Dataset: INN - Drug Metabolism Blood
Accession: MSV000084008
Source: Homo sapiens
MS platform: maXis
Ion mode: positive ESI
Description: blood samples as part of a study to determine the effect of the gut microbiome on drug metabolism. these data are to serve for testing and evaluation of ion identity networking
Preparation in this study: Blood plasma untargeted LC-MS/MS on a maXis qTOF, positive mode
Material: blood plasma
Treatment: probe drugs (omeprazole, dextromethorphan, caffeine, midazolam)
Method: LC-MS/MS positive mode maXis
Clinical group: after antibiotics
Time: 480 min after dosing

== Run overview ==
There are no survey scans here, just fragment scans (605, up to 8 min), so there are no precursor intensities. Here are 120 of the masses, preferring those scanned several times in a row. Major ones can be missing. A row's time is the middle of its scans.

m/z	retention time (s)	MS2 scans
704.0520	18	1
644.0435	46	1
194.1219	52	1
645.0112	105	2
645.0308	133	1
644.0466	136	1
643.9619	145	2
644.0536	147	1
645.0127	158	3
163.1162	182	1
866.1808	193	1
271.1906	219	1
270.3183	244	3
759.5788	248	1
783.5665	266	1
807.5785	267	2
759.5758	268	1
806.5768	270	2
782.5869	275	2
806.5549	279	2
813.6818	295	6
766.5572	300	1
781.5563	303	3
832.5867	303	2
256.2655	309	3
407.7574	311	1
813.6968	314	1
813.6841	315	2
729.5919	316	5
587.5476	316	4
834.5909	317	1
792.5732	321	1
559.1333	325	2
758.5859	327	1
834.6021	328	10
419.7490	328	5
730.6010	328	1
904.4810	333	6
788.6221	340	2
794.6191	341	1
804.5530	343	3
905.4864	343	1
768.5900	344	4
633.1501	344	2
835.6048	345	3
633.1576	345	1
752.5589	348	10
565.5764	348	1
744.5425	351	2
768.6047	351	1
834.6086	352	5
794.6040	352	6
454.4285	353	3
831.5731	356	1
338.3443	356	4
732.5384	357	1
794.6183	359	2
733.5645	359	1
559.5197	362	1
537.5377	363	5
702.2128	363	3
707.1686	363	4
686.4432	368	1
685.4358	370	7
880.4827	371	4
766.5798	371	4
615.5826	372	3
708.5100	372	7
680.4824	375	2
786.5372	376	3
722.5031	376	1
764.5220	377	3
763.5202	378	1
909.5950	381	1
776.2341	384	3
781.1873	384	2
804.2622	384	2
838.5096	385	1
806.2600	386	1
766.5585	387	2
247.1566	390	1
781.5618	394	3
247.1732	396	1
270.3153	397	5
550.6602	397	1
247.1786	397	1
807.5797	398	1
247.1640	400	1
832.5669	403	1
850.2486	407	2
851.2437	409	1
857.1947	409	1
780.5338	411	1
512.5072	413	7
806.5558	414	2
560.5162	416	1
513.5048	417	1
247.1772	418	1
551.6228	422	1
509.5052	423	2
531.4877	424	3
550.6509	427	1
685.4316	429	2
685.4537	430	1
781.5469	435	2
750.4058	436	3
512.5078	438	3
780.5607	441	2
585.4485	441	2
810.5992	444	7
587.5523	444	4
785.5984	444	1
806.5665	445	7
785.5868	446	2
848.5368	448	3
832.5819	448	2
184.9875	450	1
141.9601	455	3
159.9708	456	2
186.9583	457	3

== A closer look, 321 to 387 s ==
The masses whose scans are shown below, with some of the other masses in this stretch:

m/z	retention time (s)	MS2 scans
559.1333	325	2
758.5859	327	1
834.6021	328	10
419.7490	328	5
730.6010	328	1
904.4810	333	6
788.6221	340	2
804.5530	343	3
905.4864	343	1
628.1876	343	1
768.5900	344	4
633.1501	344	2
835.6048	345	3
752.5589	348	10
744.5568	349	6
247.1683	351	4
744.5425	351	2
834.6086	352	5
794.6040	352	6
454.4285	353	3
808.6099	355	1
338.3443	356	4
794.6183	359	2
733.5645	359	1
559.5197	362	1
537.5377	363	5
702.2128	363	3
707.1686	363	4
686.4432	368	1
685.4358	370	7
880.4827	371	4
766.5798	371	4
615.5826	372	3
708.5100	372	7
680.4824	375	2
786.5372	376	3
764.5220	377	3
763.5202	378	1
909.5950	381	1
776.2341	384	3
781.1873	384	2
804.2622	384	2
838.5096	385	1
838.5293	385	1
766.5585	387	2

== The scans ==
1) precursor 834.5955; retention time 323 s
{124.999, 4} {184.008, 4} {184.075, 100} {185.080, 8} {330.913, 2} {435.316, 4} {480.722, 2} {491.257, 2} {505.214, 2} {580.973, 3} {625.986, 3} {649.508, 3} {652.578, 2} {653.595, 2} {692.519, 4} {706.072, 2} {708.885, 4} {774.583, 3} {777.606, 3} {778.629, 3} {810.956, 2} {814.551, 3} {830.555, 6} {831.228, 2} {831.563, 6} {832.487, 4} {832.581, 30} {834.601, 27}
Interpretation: Probably PC 40:6, C48H84NO8P, as [M+H]+. (p = 0.90)

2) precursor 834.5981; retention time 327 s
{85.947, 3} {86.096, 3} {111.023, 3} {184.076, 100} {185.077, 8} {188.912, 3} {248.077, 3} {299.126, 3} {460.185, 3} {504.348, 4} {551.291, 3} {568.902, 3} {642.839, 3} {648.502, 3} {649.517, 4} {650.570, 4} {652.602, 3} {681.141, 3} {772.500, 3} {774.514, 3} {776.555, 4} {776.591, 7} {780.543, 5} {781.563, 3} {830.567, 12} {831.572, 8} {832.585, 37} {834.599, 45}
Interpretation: Level 3: PC 40:6 | C48H84NO8P | [M+H]+.
Peaks: 184.076: C12H10NO+; 776.591: C46H83NO6P+ loss of C2H2O2; 834.599: C48H85NO8P+ precursor

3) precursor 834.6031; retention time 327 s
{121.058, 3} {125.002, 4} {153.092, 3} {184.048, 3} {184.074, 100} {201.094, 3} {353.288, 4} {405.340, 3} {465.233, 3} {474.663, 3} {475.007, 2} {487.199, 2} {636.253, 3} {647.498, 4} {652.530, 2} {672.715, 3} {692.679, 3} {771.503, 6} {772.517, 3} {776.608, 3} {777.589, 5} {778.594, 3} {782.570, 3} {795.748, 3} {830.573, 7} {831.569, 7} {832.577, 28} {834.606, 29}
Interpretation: Fragments are those of a phosphatidylcholine. Mass fits PC 40:6, C48H84NO8P, as [M+H]+. Sum composition; the individual chains are not resolved.
Peaks: 353.288: C25H37O+; 647.498: C36H72O7P+; 834.606: C48H85NO8P+ precursor

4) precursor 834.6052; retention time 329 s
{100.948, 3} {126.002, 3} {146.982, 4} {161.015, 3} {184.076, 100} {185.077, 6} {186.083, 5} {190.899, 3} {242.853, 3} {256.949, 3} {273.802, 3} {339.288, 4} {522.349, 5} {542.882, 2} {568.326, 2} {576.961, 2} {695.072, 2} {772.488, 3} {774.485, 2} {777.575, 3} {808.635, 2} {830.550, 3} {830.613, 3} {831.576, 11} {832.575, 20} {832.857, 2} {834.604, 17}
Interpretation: Probably PC 40:6, C48H84NO8P, as [M+H]+. (p = 0.78).
Peaks: 184.076: C12H10NO+; 834.604: C48H85NO8P+ precursor

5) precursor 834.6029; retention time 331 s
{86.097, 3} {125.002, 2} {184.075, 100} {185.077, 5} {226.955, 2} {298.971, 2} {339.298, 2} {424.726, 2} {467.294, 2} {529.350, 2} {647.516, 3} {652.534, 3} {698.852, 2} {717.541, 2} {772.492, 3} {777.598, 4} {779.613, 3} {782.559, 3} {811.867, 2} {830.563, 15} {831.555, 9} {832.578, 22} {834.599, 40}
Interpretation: Lipid: PC 40:6 (C48H84NO8P, [M+H]+).

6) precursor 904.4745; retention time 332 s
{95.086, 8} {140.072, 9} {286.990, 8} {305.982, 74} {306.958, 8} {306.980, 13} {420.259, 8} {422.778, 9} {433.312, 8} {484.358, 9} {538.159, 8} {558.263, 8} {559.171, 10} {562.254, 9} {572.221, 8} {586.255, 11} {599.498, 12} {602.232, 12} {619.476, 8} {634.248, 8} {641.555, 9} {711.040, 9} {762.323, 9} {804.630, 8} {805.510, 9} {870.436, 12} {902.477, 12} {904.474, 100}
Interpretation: No annotation.

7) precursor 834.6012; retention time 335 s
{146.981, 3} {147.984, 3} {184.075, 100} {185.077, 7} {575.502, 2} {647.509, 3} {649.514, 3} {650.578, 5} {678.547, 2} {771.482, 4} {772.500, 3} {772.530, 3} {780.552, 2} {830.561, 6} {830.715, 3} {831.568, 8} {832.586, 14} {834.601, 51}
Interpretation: Probably PC 40:6, C48H84NO8P, as [M+H]+. (p = 0.89)

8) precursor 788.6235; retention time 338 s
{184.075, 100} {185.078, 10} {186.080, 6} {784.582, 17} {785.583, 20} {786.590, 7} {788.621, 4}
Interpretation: A weak lead: PC 36:1, C44H86NO8P, [M+H]+. This scan alone may not settle the call. (p = 0.65)

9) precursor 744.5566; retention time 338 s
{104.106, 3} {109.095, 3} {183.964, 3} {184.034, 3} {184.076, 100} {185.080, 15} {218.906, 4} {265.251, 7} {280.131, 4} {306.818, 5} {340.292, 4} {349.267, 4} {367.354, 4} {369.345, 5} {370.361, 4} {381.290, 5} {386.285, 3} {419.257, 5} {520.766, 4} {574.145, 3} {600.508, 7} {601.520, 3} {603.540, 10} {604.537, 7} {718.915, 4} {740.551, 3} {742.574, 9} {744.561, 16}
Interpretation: Tentative composition C41H79NO8P+. (p = 0.81). Class: Glycerophospholipids.
Peaks: 184.076: C12H10NO+; 265.251: C18H33O+; 419.257: C21H40O6P+; 600.508: C35H71NO4P+; 603.540: C39H71O4+; 744.561: C41H79NO8P+ precursor

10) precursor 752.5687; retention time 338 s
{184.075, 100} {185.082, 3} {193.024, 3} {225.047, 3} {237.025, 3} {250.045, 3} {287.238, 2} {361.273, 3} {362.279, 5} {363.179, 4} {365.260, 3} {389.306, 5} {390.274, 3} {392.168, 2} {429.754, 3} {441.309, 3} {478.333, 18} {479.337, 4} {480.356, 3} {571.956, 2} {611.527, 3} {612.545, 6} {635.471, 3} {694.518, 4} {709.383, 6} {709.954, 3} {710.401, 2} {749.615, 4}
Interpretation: Tentative composition C43H79NO7P+. This scan alone may not settle the call. (p = 0.57).
Peaks: 362.279: C19H41NO3P+; 389.306: C25H41O3+; 478.333: C24H49NO6P+; 612.545: C37H75NO3P+; 694.518: C40H73NO6P+ loss of C3H6O

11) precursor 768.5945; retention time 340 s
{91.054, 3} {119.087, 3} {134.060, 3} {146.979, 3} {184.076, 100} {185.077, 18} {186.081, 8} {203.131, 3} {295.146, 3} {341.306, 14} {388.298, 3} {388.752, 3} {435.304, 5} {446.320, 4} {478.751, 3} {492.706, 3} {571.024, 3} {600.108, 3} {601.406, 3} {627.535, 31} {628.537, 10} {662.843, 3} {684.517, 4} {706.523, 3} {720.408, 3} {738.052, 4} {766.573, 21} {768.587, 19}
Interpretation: Probably PC O-36:4, C44H82NO7P, as [M+H]+. This scan alone may not settle the call. (p = 0.76).
Peaks: 184.076: C12H10NO+; 341.306: C21H41O3+; 435.304: C26H44O3P+; 627.535: C41H71O4+; 684.517: C42H71NO4P+; 768.587: C44H83NO7P+ precursor

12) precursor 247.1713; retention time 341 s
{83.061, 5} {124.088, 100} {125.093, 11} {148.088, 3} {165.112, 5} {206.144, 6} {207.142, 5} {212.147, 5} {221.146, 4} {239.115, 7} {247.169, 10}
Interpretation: Tentative composition C16H23O2+. (p = 0.54)

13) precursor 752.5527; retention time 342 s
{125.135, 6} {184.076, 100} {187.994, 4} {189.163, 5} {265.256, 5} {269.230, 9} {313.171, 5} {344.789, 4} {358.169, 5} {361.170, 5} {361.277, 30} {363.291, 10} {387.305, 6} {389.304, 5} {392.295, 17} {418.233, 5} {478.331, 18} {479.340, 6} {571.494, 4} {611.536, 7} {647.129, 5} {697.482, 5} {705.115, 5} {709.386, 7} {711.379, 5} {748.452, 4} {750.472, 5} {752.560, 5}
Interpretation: Tentative composition C43H79NO7P+. This scan alone may not settle the call. (p = 0.72).
Peaks: 184.076: C12H10NO+; 187.994: C2H7NO7P+; 189.163: C14H21+; 269.230: C20H29+; 363.291: C23H39O3+; 389.304: C25H41O3+; 418.233: C20H37NO6P+; 478.331: C24H49NO6P+; 611.536: C41H71O3+; 752.560: C43H79NO7P+ precursor

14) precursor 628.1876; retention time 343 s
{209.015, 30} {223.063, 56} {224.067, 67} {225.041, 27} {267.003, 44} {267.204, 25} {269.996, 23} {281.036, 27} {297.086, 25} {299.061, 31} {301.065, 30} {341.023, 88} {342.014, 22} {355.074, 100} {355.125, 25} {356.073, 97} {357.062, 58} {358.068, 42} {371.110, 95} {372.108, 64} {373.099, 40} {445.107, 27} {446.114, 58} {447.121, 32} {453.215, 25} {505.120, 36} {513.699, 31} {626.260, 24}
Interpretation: Tentative composition C27H34NO16+. (p = 0.62).
Peaks: 225.041: C10H9O6+; 299.061: C9H15O11+; 355.125: C13H23O11+; 357.062: C18H13O8+; 371.110: C20H19O7+; 372.108: C19H18NO7+; 373.099: C12H21O13+; 446.114: C14H24NO15+; 505.120: C20H25O15+

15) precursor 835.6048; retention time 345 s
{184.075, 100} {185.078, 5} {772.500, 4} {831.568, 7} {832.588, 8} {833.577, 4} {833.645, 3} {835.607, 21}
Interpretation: Tentative composition C48H85NO8P+. The selected precursor is its M+1 isotope peak. (p = 0.64)

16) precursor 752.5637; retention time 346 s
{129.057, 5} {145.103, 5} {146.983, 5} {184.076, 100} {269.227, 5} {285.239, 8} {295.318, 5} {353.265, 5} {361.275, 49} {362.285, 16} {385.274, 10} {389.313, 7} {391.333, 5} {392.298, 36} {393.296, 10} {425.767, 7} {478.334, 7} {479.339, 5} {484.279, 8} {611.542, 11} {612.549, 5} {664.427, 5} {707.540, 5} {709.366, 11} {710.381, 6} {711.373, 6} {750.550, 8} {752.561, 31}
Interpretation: The ion is C43H79NO7P+. This scan alone may not settle the call. (p = 0.93).
Peaks: 146.983: C4H4O4P+; 269.227: C20H29+; 361.275: C23H37O3+; 478.334: C24H49NO6P+; 484.279: C25H43NO6P+; 611.542: C41H71O3+; 612.549: C37H75NO3P+; 707.540: C42H76O6P+ loss of CH3NO; 752.561: C43H79NO7P+ precursor

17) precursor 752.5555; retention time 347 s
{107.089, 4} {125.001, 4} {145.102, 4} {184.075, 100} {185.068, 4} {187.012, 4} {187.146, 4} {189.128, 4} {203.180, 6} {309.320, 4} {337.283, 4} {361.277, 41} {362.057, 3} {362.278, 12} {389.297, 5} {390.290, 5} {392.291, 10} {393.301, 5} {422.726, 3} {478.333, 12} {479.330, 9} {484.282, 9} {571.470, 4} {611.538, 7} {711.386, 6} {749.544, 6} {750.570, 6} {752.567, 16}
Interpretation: Tentative composition C43H79NO7P+. (p = 0.75). Class: Glycerophospholipids.
Peaks: 203.180: C15H23+; 337.283: C18H42O3P+; 393.301: C24H41O4+; 478.333: C24H49NO6P+; 479.330: C28H48O4P+; 484.282: C25H43NO6P+; 611.538: C41H71O3+; 752.567: C43H79NO7P+ precursor

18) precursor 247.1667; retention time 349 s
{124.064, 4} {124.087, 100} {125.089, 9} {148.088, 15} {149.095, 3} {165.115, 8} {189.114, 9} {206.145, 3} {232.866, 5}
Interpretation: Tentative composition C12H19N6+. (p = 0.74).
Peaks: 124.087: C6H10N3+; 148.088: C8H10N3+ loss of C4H9N3; 165.115: C8H13N4+ loss of C4H6N2; 189.114: C10H13N4+ loss of C2H6N2

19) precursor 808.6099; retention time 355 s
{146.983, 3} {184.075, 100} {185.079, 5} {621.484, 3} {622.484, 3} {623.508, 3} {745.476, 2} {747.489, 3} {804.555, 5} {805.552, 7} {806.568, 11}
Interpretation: Tentative composition C47H85NO7P+. The selected precursor is its M+2 isotope peak. (p = 0.52)

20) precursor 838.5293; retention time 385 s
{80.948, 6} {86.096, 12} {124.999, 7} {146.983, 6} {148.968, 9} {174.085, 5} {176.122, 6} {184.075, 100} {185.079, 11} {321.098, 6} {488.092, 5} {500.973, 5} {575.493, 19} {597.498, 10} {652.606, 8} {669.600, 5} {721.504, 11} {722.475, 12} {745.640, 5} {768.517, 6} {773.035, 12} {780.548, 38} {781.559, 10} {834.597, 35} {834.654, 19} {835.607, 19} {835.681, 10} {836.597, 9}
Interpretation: Tentative composition C47H78NNaO8P+. This ion alone may not settle the call.

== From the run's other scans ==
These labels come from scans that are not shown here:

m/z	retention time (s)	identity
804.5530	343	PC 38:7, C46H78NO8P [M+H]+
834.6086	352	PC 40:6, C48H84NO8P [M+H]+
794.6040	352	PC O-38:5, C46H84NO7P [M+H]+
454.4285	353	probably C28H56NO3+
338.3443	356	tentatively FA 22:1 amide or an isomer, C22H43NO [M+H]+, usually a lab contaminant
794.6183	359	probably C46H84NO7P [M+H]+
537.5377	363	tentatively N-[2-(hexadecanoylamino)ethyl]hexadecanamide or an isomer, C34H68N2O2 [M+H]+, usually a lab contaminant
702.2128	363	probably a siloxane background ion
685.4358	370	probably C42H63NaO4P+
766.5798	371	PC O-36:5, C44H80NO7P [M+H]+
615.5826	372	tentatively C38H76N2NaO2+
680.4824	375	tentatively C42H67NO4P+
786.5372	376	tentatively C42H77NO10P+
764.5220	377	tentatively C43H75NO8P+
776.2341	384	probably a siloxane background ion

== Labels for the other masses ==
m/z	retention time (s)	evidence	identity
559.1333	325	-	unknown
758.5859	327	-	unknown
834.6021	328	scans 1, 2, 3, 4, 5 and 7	likely PC 40:6, C48H84NO8P [M+H]+
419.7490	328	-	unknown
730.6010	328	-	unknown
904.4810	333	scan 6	unknown
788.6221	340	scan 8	tentatively PC 36:1, C44H86NO8P [M+H]+
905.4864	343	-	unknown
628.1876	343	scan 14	tentatively C27H34NO16+
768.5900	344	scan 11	likely PC O-36:4, C44H82NO7P [M+H]+
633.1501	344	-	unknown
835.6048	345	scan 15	perhaps an isotope peak of C48H85NO8P+
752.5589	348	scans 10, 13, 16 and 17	tentatively C43H79NO7P+
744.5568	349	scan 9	tentatively C41H79NO8P+
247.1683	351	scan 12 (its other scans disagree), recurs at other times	tentatively C16H23O2+ (perhaps background, or a peak's tail)
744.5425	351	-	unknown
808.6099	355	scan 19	perhaps an isotope peak of C47H85NO7P+
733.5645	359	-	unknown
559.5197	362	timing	probably [M+Na]+ of the molecule that gives 537.5377 (tentatively N-[2-(hexadecanoylamino)ethyl]hexadecanamide or an isomer), usually a lab contaminant
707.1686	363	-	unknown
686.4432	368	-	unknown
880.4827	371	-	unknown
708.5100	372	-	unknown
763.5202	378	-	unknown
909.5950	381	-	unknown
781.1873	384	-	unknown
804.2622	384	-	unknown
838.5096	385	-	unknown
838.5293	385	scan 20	tentatively C47H78NNaO8P+
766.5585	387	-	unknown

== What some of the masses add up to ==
- At 363 s, 2 masses probably come from one molecule, tentatively N-[2-(hexadecanoylamino)ethyl]hexadecanamide or an isomer (C34H68N2O2), usually a lab contaminant: 537.5377 [M+H]+ and 559.5197 [M+Na]+.